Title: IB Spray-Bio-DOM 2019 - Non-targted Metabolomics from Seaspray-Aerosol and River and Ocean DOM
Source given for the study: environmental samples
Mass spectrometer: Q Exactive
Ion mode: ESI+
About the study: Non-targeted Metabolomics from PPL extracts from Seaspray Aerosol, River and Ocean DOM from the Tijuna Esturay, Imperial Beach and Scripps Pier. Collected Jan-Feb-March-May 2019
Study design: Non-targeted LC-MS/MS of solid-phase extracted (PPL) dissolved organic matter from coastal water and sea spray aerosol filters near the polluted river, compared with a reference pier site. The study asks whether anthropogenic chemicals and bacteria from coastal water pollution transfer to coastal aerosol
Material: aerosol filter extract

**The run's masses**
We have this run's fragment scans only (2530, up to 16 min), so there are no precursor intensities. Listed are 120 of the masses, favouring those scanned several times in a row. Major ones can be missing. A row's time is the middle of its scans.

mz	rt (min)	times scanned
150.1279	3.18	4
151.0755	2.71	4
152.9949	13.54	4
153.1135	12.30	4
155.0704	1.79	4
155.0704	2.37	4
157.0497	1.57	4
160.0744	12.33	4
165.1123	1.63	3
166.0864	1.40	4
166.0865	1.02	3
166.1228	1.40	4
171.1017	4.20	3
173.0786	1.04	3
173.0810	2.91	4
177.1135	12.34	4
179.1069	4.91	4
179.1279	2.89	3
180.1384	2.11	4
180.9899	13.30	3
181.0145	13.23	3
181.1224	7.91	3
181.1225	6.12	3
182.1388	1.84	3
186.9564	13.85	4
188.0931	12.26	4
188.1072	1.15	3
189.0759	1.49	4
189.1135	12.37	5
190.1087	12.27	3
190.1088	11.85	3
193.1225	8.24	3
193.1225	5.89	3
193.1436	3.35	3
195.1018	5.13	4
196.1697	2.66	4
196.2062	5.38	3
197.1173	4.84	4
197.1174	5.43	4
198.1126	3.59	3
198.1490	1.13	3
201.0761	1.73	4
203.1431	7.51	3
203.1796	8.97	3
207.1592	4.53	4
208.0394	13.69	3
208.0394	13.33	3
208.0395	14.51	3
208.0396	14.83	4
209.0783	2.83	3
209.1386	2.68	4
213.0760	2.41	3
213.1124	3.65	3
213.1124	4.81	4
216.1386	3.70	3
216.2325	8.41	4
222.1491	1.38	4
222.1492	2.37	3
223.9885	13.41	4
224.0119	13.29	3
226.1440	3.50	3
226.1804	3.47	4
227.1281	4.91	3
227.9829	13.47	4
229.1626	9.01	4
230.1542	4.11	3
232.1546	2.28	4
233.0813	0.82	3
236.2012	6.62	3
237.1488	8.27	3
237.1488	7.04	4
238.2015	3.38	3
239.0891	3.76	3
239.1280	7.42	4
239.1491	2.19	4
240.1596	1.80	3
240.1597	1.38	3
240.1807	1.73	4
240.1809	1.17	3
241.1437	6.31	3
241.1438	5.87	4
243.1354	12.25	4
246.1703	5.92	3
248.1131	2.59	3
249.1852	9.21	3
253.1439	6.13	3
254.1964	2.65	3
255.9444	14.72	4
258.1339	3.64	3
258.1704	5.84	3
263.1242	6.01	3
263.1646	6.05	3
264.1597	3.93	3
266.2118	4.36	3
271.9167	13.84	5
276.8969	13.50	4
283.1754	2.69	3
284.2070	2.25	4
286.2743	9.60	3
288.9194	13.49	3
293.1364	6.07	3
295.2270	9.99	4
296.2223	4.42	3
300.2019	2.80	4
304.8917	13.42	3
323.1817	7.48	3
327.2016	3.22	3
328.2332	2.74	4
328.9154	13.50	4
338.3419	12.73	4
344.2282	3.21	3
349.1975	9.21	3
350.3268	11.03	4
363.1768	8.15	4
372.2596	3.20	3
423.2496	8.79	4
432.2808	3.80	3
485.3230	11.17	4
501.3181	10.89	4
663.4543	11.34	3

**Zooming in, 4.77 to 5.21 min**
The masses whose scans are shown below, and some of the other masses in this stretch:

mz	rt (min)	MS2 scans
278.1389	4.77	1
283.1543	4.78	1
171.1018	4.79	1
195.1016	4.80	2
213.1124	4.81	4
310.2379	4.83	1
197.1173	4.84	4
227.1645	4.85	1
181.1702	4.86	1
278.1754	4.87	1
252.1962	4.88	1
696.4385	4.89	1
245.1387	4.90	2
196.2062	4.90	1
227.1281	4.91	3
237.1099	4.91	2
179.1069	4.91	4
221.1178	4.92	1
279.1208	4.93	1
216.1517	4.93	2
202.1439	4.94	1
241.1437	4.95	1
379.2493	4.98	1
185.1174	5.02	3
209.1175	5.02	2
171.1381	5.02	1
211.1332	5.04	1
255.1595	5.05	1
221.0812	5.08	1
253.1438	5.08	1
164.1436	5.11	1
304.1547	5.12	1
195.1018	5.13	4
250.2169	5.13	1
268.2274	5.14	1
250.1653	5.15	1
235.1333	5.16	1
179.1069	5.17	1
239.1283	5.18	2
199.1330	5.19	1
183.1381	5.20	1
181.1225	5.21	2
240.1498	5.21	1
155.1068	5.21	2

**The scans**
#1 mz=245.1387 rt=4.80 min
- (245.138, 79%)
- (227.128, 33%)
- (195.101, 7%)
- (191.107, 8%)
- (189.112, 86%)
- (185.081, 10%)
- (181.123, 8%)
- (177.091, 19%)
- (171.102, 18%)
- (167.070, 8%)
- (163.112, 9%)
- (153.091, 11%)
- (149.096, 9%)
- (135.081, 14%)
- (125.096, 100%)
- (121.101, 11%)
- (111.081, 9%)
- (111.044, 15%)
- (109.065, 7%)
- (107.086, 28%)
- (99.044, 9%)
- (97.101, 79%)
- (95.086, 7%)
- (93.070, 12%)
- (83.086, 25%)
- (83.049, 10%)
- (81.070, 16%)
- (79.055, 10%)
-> Ion formula C12H21O5+; adduct and structure open. Confidence 0.99.
Annotated peaks: 79.055: C6H7+ (loss of C6H14O5); 81.070: C6H9+ (loss of C6H12O5); 83.049: C5H7O+ (loss of C7H14O4); 83.086: C6H11+ (loss of C6H10O5); 93.070: C7H9+ (loss of C5H12O5); 95.086: C7H11+ (loss of C5H10O5); 97.101: C7H13+ (loss of C5H8O5); 99.044: C5H7O2+ (loss of C7H14O3); 107.086: C8H11+ (loss of C4H10O5); 109.065: C7H9O+ (loss of C5H12O4); 111.044: C6H7O2+ (loss of C6H14O3); 111.081: C7H11O+ (loss of C5H10O4); 125.096: C8H13O+ (loss of C4H8O4); 135.081: C9H11O+; 149.096: C10H13O+; 153.091: C9H13O2+ (loss of C3H8O3); 163.112: C11H15O+; 167.070: C9H11O3+; 171.102: C9H15O3+ (loss of C3H6O2); 177.091: C11H13O2+; 181.123: C11H17O2+ (loss of CH2O2 + H2O); 185.081: C9H13O4+ (loss of C3H8O); 189.112: C9H17O4+ (loss of C3H4O); 191.107: C12H15O2+ (loss of 3 H2O); 195.101: C11H15O3+; 227.128: C12H19O4+ (loss of H2O); 245.138: C12H21O5+ precursor

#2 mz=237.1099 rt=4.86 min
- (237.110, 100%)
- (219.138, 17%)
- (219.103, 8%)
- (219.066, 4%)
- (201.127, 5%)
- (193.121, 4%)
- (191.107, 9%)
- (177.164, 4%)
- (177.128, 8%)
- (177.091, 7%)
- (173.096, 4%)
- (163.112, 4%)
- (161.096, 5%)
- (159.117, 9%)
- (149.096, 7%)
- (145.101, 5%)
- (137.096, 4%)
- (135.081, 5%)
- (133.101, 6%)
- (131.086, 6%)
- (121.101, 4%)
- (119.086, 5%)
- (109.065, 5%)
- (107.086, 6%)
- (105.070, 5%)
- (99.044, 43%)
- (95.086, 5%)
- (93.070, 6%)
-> Best ion formula, uncertain: C11H18NaO4+. Confidence 0.55.
Annotated peaks: 93.070: C7H9+ (loss of C4H9NaO4); 95.086: C7H11+ (loss of C4H7NaO4); 99.044: C5H7O2+ (loss of C6H11NaO2); 105.070: C8H9+; 107.086: C8H11+ (loss of C3H7NaO4); 109.065: C7H9O+ (loss of C4H9NaO3); 119.086: C9H11+; 131.086: C10H11+; 135.081: C9H11O+; 137.096: C9H13O+ (loss of C2H5NaO3); 145.101: C11H13+; 149.096: C10H13O+; 161.096: C11H13O+; 163.112: C11H15O+; 177.091: C11H13O2+; 193.121: C10H18NaO2+ (loss of CO2); 237.110: C11H18NaO4+ precursor

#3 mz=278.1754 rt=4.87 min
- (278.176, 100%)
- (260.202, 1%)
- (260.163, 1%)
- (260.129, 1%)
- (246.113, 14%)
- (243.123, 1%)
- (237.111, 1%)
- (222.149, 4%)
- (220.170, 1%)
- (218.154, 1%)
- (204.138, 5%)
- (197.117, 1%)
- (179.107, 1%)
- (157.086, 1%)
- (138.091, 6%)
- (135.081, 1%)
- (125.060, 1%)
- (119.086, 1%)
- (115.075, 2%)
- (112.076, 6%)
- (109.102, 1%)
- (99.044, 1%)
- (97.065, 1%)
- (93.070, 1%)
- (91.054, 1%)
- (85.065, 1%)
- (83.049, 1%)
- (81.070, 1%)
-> Likely formula C16H23NO3 ([M+H]+, ion C16H24NO3+). Confidence 0.81.
Annotated peaks: 81.070: C6H9+ (loss of C10H15NO3); 83.049: C5H7O+ (loss of C11H17NO2); 85.065: C5H9O+ (loss of C11H15NO2); 91.054: C7H7+ (loss of C9H17NO3); 93.070: C7H9+ (loss of C9H15NO3); 97.065: C6H9O+ (loss of C10H15NO2); 99.044: C5H7O2+ (loss of C11H17NO); 109.102: C8H13+ (loss of C8H11NO3); 112.076: C6H10NO+ (loss of C10H14O2); 115.075: C6H11O2+ (loss of C10H13NO); 119.086: C9H11+ (loss of C7H13NO3); 125.060: C7H9O2+ (loss of C9H15NO); 135.081: C9H11O+ (loss of C7H13NO2); 138.091: C8H12NO+ (loss of C8H12O2); 157.086: C8H13O3+ (loss of C8H11N); 179.107: C11H15O2+ (loss of C5H9NO); 197.117: C11H17O3+ (loss of C5H7N); 204.138: C13H18NO+ (loss of C3H6O2); 218.154: C14H20NO+ (loss of C2H4O2); 220.170: C14H22NO+ (loss of C2H2O2); 222.149: C13H20NO2+ (loss of C3H4O); 278.176: C16H24NO3+ precursor

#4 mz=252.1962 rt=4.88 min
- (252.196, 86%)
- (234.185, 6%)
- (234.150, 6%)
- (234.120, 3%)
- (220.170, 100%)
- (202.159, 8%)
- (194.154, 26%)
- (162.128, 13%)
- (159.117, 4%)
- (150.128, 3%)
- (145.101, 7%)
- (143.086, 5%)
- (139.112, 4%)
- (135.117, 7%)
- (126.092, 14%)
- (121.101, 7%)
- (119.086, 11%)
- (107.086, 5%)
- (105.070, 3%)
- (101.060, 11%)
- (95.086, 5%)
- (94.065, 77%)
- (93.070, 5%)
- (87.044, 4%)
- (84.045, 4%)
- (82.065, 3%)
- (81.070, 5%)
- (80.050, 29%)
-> Ion formula C15H26NO2+; adduct and structure open. Confidence 0.99.
Annotated peaks: 80.050: C5H6N+ (loss of C10H20O2); 81.070: C6H9+ (loss of C9H17NO2); 93.070: C7H9+ (loss of C8H17NO2); 94.065: C6H8N+ (loss of C9H18O2); 95.086: C7H11+ (loss of C8H15NO2); 101.060: C5H9O2+ (loss of C10H17N); 107.086: C8H11+ (loss of C7H15NO2); 119.086: C9H11+ (loss of C6H15NO2); 126.092: C7H12NO+ (loss of C8H14O); 135.117: C10H15+ (loss of C5H11NO2); 159.117: C12H15+; 162.128: C11H16N+ (loss of C4H10O2); 194.154: C12H20NO+ (loss of C3H6O); 202.159: C14H20N+; 220.170: C14H22NO+ (loss of CH4O); 234.185: C15H24NO+ (loss of H2O); 252.196: C15H26NO2+ precursor

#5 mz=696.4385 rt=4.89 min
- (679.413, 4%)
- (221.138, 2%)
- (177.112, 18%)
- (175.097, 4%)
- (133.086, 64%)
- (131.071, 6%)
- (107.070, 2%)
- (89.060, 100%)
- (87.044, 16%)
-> [M+NH4]+ of C30H62O16, probably HO-PEG15-OH, OCCOCCOCCOCCOCCOCCOCCOCCOCCOCCOCCOCCOCCOCCOCCO. Confidence 0.89.
Possible structures for C30H62O16 [M+NH4]+ (probability): HO-PEG15-OH, OCCOCCOCCOCCOCCOCCOCCOCCOCCOCCOCCOCCOCCOCCOCCO, p=89%; none of these, p=11%
Annotated peaks: 87.044: C4H7O2+; 89.060: C4H9O2+ (*CCOCCO); 131.071: C6H11O3+; 177.112: C8H17O4+ (*CCOCCOCCOCCO); 679.413: C30H63O16+ (loss of NH3)

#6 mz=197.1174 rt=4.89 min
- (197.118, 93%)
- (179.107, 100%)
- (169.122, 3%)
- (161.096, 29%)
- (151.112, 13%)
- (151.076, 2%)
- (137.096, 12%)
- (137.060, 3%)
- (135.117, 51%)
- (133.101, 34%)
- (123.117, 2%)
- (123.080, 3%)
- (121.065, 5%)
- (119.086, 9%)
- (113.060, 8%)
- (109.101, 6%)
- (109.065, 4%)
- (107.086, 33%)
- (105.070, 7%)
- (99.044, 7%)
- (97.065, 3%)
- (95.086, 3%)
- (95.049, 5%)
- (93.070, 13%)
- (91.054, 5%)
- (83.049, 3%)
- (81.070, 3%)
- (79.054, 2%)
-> Putatively Loliolide (C11H16O3, [M+H]+): O=C1C=C2C(C)(C)CC(O)CC2(C)O1 No standard was run, so an isomer is possible.
Annotated peaks: 79.054: C6H7+ (loss of C5H10O3); 81.070: C6H9+ (loss of C5H8O3); 83.049: C5H7O+ (loss of C6H10O2); 91.054: C7H7+ (loss of C4H10O3); 93.070: C7H9+ (loss of C4H8O3); 95.049: C6H7O+ (loss of C5H10O2); 95.086: C7H11+ (loss of C4H6O3); 99.044: C5H7O2+ (loss of C6H10O); 105.070: C8H9+ (loss of C3H8O3); 107.086: C8H11+ (loss of C3H6O3); 109.065: C7H9O+ (loss of C4H8O2); 109.101: C8H13+ (loss of C3H4O3); 113.060: C6H9O2+ (loss of C5H8O); 119.086: C9H11+ (loss of C2H6O3); 121.065: C8H9O+ (loss of C3H8O2); 123.117: C9H15+ (loss of C2H2O3); 135.117: C10H15+ (loss of CH2O3); 137.060: C8H9O2+ (loss of C3H8O); 137.096: C9H13O+ (loss of C2H4O2); 151.076: C9H11O2+ (loss of C2H6O); 151.112: C10H15O+ (loss of CH2O2); 161.096: C11H13O+ (loss of 2 H2O); 169.122: C10H17O2+ (loss of CO); 179.107: C11H15O2+ (loss of H2O); 197.118: C11H17O3+ precursor

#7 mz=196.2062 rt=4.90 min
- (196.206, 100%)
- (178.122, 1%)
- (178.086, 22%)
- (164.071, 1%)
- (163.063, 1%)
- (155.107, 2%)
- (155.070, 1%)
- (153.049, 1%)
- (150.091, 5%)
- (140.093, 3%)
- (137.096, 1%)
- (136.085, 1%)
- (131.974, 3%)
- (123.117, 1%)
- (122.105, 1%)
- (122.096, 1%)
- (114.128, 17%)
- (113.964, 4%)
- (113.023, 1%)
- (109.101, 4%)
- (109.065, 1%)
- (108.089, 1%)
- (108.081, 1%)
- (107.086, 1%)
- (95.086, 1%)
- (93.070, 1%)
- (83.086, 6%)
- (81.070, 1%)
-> Ion formula C13H26N+; adduct and structure open.

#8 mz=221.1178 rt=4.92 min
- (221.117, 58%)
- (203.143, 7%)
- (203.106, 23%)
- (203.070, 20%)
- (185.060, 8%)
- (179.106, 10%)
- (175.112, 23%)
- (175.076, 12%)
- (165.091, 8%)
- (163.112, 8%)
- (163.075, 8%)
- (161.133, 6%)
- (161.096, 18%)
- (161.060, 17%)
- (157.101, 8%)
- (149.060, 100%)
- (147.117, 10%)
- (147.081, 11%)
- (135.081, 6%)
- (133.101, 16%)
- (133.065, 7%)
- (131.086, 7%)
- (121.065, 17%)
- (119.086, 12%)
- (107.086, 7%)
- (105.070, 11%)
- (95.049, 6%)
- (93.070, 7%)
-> Ion formula C13H17O3+; adduct and structure open. Confidence 1.00.
Annotated peaks: 93.070: C7H9+ (loss of C6H8O3); 95.049: C6H7O+ (loss of C7H10O2); 105.070: C8H9+ (loss of C5H8O3); 107.086: C8H11+ (loss of C5H6O3); 119.086: C9H11+ (loss of C4H6O3); 121.065: C8H9O+ (loss of C5H8O2); 131.086: C10H11+ (loss of C3H6O3); 133.065: C9H9O+ (loss of C4H8O2); 135.081: C9H11O+ (loss of C4H6O2); 147.081: C10H11O+ (loss of C3H6O2); 147.117: C11H15+ (loss of C2H2O3); 149.060: C9H9O2+ (loss of C4H8O); 157.101: C12H13+ (loss of CH2O2 + H2O); 161.060: C10H9O2+ (loss of C3H8O); 161.096: C11H13O+ (loss of C2H4O2); 163.075: C10H11O2+ (loss of C3H6O); 163.112: C11H15O+ (loss of C2H2O2); 165.091: C10H13O2+ (loss of C3H4O); 175.076: C11H11O2+ (loss of C2H6O); 175.112: C12H15O+ (loss of CH2O2); 179.106: C11H15O2+ (loss of C2H2O); 203.106: C13H15O2+ (loss of H2O); 221.117: C13H17O3+ precursor

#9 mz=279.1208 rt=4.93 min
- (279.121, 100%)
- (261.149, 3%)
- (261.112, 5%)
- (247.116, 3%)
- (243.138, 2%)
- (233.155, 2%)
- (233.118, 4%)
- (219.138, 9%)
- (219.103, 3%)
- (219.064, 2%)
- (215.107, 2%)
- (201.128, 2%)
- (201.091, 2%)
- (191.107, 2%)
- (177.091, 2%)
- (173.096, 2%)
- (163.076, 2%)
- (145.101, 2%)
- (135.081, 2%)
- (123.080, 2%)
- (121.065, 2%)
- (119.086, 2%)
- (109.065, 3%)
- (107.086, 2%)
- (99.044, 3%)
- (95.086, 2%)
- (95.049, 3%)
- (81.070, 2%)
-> Best ion formula, uncertain: C13H20NaO5+. Another ion of the same compound would help confirm this. Confidence 0.83.
Annotated peaks: 81.070: C6H9+ (loss of C7H11NaO5); 95.049: C6H7O+ (loss of C7H13NaO4); 95.086: C7H11+ (loss of C6H9NaO5); 99.044: C5H7O2+ (loss of C8H13NaO3); 107.086: C8H11+ (loss of C5H9NaO5); 109.065: C7H9O+ (loss of C6H11NaO4); 119.086: C9H11+ (loss of C4H9NaO5); 121.065: C8H9O+ (loss of C5H11NaO4); 135.081: C9H11O+ (loss of C4H9NaO4); 145.101: C11H13+; 163.076: C10H11O2+; 173.096: C12H13O+; 177.091: C11H13O2+; 191.107: C12H15O2+; 201.091: C13H13O2+; 219.064: C10H12NaO4+ (loss of C3H8O); 279.121: C13H20NaO5+ precursor

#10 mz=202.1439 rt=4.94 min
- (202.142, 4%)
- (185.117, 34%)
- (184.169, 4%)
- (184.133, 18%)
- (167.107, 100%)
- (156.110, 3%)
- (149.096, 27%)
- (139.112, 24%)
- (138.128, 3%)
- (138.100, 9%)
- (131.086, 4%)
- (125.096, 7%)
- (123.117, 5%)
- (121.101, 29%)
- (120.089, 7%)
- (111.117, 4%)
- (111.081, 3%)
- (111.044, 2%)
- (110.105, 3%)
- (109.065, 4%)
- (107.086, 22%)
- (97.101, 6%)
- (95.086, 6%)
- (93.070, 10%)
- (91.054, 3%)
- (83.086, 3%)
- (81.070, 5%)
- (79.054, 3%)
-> Likely formula C10H16O3 ([M+NH4]+, ion C10H20NO3+). Confidence 0.95. Class: Lactones.
Possible structures for C10H16O3 [M+NH4]+ (probability): CC(=O)CCCCC1CCC(=O)O1 (in silico), p=17%; CC(=O)CCC1CC(=O)OC1(C)C, p=3%; 6,6-dimethyl-5-(2-oxopropyl)oxan-2-one, CC(=O)CC1CCC(=O)OC1(C)C, p=3%; none of these, p=77%
Annotated peaks: 81.070: C6H9+ (loss of C4H11NO3); 93.070: C7H9+; 95.086: C7H11+ (loss of C3H9NO3); 97.101: C7H13+ (loss of C3H7NO3); 107.086: C8H11+; 109.065: C7H9O+; 111.117: C8H15+ (loss of C2H5NO3); 123.117: C9H15+ (loss of CH5NO3); 125.096: C8H13O+ (loss of C2H7NO2); 131.086: C10H11+; 139.112: C9H15O+ (loss of CH5NO2); 149.096: C10H13O+ (loss of 2 H2O + NH3); 167.107: C10H15O2+ (loss of H2O + NH3); 184.133: C10H18NO2+ (loss of H2O); 185.117: C10H17O3+ (loss of NH3); 202.142: C10H20NO3+ precursor

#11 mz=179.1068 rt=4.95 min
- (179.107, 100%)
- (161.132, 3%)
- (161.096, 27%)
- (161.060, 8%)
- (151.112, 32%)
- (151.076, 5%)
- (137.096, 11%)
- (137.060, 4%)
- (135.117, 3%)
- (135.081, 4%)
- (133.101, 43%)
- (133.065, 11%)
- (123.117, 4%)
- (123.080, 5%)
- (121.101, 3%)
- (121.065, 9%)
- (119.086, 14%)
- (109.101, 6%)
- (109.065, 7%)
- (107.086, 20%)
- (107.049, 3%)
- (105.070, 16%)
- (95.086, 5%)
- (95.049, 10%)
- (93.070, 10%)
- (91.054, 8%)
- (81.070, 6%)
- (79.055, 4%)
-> Elutes with scan 6, and the two masses fit one molecule, C11H16O3, as [M+H]+ there and [M+H-H2O]+ here. That would make the ion C11H15O2+.
Annotated peaks: 79.055: C6H7+ (loss of C5H8O2); 81.070: C6H9+ (loss of C5H6O2); 91.054: C7H7+ (loss of C4H8O2); 93.070: C7H9+ (loss of C4H6O2); 95.049: C6H7O+ (loss of C5H8O); 95.086: C7H11+ (loss of C4H4O2); 105.070: C8H9+ (loss of C3H6O2); 107.049: C7H7O+ (loss of C4H8O); 107.086: C8H11+ (loss of C3H4O2); 109.065: C7H9O+ (loss of C4H6O); 109.101: C8H13+ (loss of C3H2O2); 119.086: C9H11+ (loss of C2H4O2); 121.065: C8H9O+ (loss of C3H6O); 123.117: C9H15+ (loss of C2O2); 133.065: C9H9O+ (loss of C2H6O); 135.081: C9H11O+ (loss of C2H4O); 135.117: C10H15+ (loss of CO2); 137.060: C8H9O2+ (loss of C3H6); 137.096: C9H13O+ (loss of C2H2O); 151.076: C9H11O2+ (loss of C2H4); 151.112: C10H15O+ (loss of CO); 161.096: C11H13O+ (loss of H2O); 179.107: C11H15O2+ precursor

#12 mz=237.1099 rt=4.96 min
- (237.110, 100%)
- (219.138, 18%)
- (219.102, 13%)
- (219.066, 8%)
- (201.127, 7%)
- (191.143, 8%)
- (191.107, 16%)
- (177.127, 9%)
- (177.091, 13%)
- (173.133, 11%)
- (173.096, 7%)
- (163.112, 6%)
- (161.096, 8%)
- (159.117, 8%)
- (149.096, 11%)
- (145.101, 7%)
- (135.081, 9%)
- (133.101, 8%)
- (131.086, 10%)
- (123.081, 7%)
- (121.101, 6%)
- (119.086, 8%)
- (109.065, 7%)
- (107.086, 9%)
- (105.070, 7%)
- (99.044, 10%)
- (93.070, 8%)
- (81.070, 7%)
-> Best ion formula, uncertain: C11H18NaO4+. Confidence 0.55.
Annotated peaks: 81.070: C6H9+ (loss of C5H9NaO4); 93.070: C7H9+ (loss of C4H9NaO4); 99.044: C5H7O2+ (loss of C6H11NaO2); 105.070: C8H9+; 107.086: C8H11+ (loss of C3H7NaO4); 109.065: C7H9O+ (loss of C4H9NaO3); 119.086: C9H11+; 131.086: C10H11+; 135.081: C9H11O+; 145.101: C11H13+; 149.096: C10H13O+; 161.096: C11H13O+; 163.112: C11H15O+; 177.091: C11H13O2+; 237.110: C11H18NaO4+ precursor

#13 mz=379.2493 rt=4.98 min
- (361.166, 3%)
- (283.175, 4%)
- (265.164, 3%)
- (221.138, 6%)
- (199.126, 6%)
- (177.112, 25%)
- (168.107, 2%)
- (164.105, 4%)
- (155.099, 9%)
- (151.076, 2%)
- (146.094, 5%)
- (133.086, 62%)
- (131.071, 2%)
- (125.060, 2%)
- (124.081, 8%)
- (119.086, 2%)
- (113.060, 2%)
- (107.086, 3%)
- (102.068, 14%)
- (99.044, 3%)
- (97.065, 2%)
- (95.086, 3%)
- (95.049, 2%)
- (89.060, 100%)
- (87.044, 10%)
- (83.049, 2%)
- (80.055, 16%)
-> Best ion formula, uncertain: C22H35O5+. Confidence 0.74.
Annotated peaks: 87.044: C4H7O2+

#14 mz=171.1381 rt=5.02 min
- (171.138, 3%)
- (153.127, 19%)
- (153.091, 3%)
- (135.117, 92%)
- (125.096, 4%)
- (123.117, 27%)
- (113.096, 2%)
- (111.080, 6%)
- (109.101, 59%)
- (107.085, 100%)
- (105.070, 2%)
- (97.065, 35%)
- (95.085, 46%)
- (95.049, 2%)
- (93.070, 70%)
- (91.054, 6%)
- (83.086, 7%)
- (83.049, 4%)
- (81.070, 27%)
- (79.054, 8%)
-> Likely formula C10H18O2 ([M+H]+, ion C10H19O2+). Confidence 0.96.
Possible structures for C10H18O2 [M+H]+ (probability): 3-propan-2-ylheptane-2,6-dione, CC(=O)CCC(C(C)=O)C(C)C, p=10%; delta-Decalactone, CCCCCC1CCCC(=O)O1, p=8%; decane-2,9-dione, CC(=O)CCCCCCC(C)=O, p=4%; none of these, p=78%
Annotated peaks: 79.054: C6H7+; 81.070: C6H9+ (loss of C4H10O2); 83.086: C6H11+ (loss of C4H8O2); 91.054: C7H7+; 93.070: C7H9+; 95.085: C7H11+ (loss of C3H8O2); 97.065: C6H9O+ (loss of C4H10O); 107.085: C8H11+; 109.101: C8H13+ (loss of C2H6O2); 111.080: C7H11O+ (loss of C3H8O); 123.117: C9H15+ (loss of CH4O2); 135.117: C10H15+ (loss of 2 H2O); 153.127: C10H17O+ (loss of H2O); 171.138: C10H19O2+ precursor

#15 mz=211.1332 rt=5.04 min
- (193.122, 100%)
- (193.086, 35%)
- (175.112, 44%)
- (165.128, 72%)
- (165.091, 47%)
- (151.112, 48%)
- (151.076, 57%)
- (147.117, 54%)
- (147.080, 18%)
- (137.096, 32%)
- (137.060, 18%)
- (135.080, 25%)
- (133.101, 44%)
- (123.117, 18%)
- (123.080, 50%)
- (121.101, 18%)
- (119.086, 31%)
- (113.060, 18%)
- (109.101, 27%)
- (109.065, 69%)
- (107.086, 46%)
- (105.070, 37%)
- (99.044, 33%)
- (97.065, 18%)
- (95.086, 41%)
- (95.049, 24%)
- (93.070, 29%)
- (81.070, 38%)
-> Likely formula C12H18O3 ([M+H]+, ion C12H19O3+). Confidence 0.84.
Annotated peaks: 81.070: C6H9+ (loss of C6H10O3); 93.070: C7H9+ (loss of C5H10O3); 95.049: C6H7O+ (loss of C6H12O2); 95.086: C7H11+ (loss of C5H8O3); 97.065: C6H9O+ (loss of C6H10O2); 99.044: C5H7O2+ (loss of C7H12O); 105.070: C8H9+ (loss of C4H10O3); 107.086: C8H11+ (loss of C4H8O3); 109.065: C7H9O+ (loss of C5H10O2); 109.101: C8H13+ (loss of C4H6O3); 113.060: C6H9O2+ (loss of C6H10O); 119.086: C9H11+ (loss of C3H8O3); 123.117: C9H15+ (loss of C3H4O3); 135.080: C9H11O+ (loss of C3H8O2); 137.060: C8H9O2+ (loss of C4H10O); 137.096: C9H13O+ (loss of C3H6O2); 147.080: C10H11O+; 147.117: C11H15+ (loss of CH2O2 + H2O); 151.076: C9H11O2+ (loss of C3H8O); 151.112: C10H15O+ (loss of C2H4O2); 165.091: C10H13O2+ (loss of C2H6O); 165.128: C11H17O+ (loss of CH2O2); 175.112: C12H15O+ (loss of 2 H2O); 193.122: C12H17O2+ (loss of H2O)

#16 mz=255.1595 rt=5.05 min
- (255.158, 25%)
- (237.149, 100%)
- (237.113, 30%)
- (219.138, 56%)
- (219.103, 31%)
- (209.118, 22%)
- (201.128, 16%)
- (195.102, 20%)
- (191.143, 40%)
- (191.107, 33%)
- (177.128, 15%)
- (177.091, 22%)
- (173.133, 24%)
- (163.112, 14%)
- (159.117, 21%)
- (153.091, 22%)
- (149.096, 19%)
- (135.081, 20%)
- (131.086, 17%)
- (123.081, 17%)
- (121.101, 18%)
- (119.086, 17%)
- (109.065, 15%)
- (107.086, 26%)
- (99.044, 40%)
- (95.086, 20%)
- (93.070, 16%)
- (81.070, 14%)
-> Likely formula C14H22O4 ([M+H]+, ion C14H23O4+). Confidence 0.90.
Annotated peaks: 81.070: C6H9+ (loss of C8H14O4); 93.070: C7H9+ (loss of C7H14O4); 95.086: C7H11+ (loss of C7H12O4); 99.044: C5H7O2+ (loss of C9H16O2); 107.086: C8H11+ (loss of C6H12O4); 109.065: C7H9O+ (loss of C7H14O3); 119.086: C9H11+ (loss of C5H12O4); 131.086: C10H11+; 135.081: C9H11O+ (loss of C5H12O3); 149.096: C10H13O+ (loss of C4H10O3); 153.091: C9H13O2+ (loss of C5H10O2); 159.117: C12H15+; 163.112: C11H15O+ (loss of C3H8O3); 173.133: C13H17+; 177.091: C11H13O2+; 177.128: C12H17O+ (loss of C2H6O3); 191.107: C12H15O2+; 191.143: C13H19O+ (loss of CH2O2 + H2O); 195.102: C11H15O3+ (loss of C3H8O); 201.128: C14H17O+ (loss of 3 H2O); 209.118: C12H17O3+ (loss of C2H6O); 219.138: C14H19O2+ (loss of 2 H2O); 237.149: C14H21O3+ (loss of H2O); 255.158: C14H23O4+ precursor

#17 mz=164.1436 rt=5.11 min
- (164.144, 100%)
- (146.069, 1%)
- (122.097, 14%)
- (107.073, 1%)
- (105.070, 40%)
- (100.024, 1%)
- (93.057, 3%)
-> Likely formula C11H17N ([M+H]+, ion C11H18N+). Confidence 0.97.
Possible structures for C11H17N [M+H]+ (probability): N-(2-phenylethyl)propan-2-amine, CC(C)NCCc1ccccc1, p=21%; none of these, p=79%
Annotated peaks: 105.070: C8H9+ (loss of C3H9N); 122.097: C8H12N+ (loss of C3H6); 164.144: C11H18N+ precursor

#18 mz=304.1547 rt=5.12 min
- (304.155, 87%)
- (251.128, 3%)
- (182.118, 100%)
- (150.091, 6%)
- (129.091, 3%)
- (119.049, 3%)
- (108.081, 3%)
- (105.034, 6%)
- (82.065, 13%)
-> Putatively Cocaine (C17H21NO4, [M+H]+): O=C(OC)C1C(OC(=O)c2ccccc2)CC2CCC1N2C. Belongs to Benzenoids / Benzene and substituted derivatives.
Annotated peaks: 82.065: C5H8N+; 105.034: C7H5O+ benzoyl; 108.081: C7H10N+ (loss of C10H12O4); 119.049: C8H7O+ (loss of C9H15NO3); 150.091: C9H12NO+ (loss of C8H10O3); 182.118: C10H16NO2+ (*C1CC2CCC(C1C(=O)OC)N2C); 304.155: C17H22NO4+ precursor

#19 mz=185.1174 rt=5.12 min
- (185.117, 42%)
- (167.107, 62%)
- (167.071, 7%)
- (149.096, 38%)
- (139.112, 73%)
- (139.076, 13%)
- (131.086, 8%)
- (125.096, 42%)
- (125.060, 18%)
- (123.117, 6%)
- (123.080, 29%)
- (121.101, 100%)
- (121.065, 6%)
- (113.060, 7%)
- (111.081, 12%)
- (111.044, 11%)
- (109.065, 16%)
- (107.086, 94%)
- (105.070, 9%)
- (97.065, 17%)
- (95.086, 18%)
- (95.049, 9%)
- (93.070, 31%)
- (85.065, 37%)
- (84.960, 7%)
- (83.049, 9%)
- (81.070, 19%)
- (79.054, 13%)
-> Likely formula C10H16O3 ([M+H]+, ion C10H17O3+). Confidence 0.89.
Annotated peaks: 79.054: C6H7+ (loss of C4H10O3); 81.070: C6H9+ (loss of C4H8O3); 83.049: C5H7O+ (loss of C5H10O2); 85.065: C5H9O+ (loss of C5H8O2); 93.070: C7H9+ (loss of C3H8O3); 95.049: C6H7O+ (loss of C4H10O2); 95.086: C7H11+ (loss of C3H6O3); 97.065: C6H9O+ (loss of C4H8O2); 105.070: C8H9+; 107.086: C8H11+ (loss of C2H6O3); 109.065: C7H9O+ (loss of C3H8O2); 111.044: C6H7O2+ (loss of C4H10O); 111.081: C7H11O+ (loss of C3H6O2); 113.060: C6H9O2+ (loss of C4H8O); 121.065: C8H9O+; 123.117: C9H15+ (loss of CH2O3); 125.060: C7H9O2+ (loss of C3H8O); 125.096: C8H13O+ (loss of C2H4O2); 131.086: C10H11+ (loss of 3 H2O); 139.076: C8H11O2+ (loss of C2H6O); 139.112: C9H15O+ (loss of CH2O2); 149.096: C10H13O+ (loss of 2 H2O); 167.107: C10H15O2+ (loss of H2O); 185.117: C10H17O3+ precursor

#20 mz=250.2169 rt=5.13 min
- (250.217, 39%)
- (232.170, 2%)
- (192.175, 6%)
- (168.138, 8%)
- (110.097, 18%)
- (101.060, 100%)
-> Ion formula C16H28NO+; adduct and structure open. Another ion of the same compound would help confirm this. Much of the strong signal is not assigned to this ion.

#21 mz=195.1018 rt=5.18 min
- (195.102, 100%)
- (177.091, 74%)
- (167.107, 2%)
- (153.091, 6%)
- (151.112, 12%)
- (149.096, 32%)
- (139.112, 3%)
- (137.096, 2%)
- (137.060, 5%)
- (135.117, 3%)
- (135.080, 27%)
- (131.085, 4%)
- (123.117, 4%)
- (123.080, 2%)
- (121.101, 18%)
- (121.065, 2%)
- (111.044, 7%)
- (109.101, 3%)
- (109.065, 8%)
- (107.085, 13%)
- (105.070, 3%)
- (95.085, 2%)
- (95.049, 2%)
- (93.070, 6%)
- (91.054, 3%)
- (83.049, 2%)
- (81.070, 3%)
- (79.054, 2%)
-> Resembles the [M+H]+ spectrum of Terrecyclic Acid (C=C1C(=O)CC2C3CCC(C(=O)O)C12CC3(C)C, m/z 249.1485); the precursor differs by -C4H6. That gives C11H14O3 ([M+H]+). Treat the relationship as a lead only.
Annotated peaks: 79.054: C6H7+ (loss of C5H8O3); 81.070: C6H9+ (loss of C5H6O3); 91.054: C7H7+ (loss of C4H8O3); 93.070: C7H9+ (loss of C4H6O3); 95.085: C7H11+ (loss of C4H4O3); 105.070: C8H9+ (loss of C3H6O3); 107.085: C8H11+ (loss of C3H4O3); 109.065: C7H9O+ (loss of C4H6O2); 111.044: C6H7O2+ (loss of C5H8O); 121.065: C8H9O+ (loss of C3H6O2); 131.085: C10H11+ (loss of CH2O2 + H2O); 135.080: C9H11O+ (loss of C2H4O2); 149.096: C10H13O+ (loss of CH2O2); 153.091: C9H13O2+ (loss of C2H2O); 167.107: C10H15O2+ (loss of CO); 177.091: C11H13O2+ (loss of H2O); 195.102: C11H15O3+ precursor

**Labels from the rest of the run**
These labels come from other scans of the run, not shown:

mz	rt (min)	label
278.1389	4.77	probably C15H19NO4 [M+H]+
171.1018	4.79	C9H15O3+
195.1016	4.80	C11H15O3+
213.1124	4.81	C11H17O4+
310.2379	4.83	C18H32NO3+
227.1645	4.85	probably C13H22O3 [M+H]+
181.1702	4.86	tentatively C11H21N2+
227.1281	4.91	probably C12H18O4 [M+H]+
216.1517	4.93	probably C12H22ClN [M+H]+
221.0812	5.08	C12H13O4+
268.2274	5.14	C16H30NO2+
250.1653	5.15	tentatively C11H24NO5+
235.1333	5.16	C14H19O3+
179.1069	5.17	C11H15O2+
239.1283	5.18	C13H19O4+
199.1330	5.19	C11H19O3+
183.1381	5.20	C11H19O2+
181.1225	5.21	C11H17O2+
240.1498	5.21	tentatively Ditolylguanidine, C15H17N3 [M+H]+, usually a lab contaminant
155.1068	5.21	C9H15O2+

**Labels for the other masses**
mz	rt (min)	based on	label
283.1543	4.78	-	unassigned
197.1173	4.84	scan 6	putatively Loliolide, C11H16O3 [M+H]+
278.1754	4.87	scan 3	probably C16H23NO3 [M+H]+
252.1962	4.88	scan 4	C15H26NO2+
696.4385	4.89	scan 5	likely HO-PEG15-OH, C30H62O16 [M+NH4]+, usually a lab contaminant
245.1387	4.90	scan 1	C12H21O5+
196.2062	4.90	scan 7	probably C13H26N+
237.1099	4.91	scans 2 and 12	tentatively C11H18NaO4+
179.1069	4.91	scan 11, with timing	probably [M+H-H2O]+ of the molecule that gives 197.1173 (putatively Loliolide)
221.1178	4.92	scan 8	C13H17O3+
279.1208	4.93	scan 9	tentatively C13H20NaO5+
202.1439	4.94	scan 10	probably C10H16O3 [M+NH4]+
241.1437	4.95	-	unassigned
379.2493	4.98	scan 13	tentatively C22H35O5+
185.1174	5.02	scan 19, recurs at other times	probably C10H16O3 [M+H]+ (perhaps background, or a peak's tail)
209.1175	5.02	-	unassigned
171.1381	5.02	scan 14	probably C10H18O2 [M+H]+
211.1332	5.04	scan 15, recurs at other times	probably C12H18O3 [M+H]+ (perhaps background, or a peak's tail)
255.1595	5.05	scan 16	probably C14H22O4 [M+H]+
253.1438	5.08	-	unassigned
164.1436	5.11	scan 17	probably C11H17N [M+H]+
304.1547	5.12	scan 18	putatively Cocaine, C17H21NO4 [M+H]+
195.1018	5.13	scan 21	probably C11H14O3 [M+H]+
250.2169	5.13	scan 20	probably C16H28NO+ (the spectrum may be mixed)

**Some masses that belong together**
- At 4.84 min, 2 masses probably come from one molecule, putatively Loliolide (C11H16O3): 197.1173 [M+H]+ and 179.1069 [M+H-H2O]+.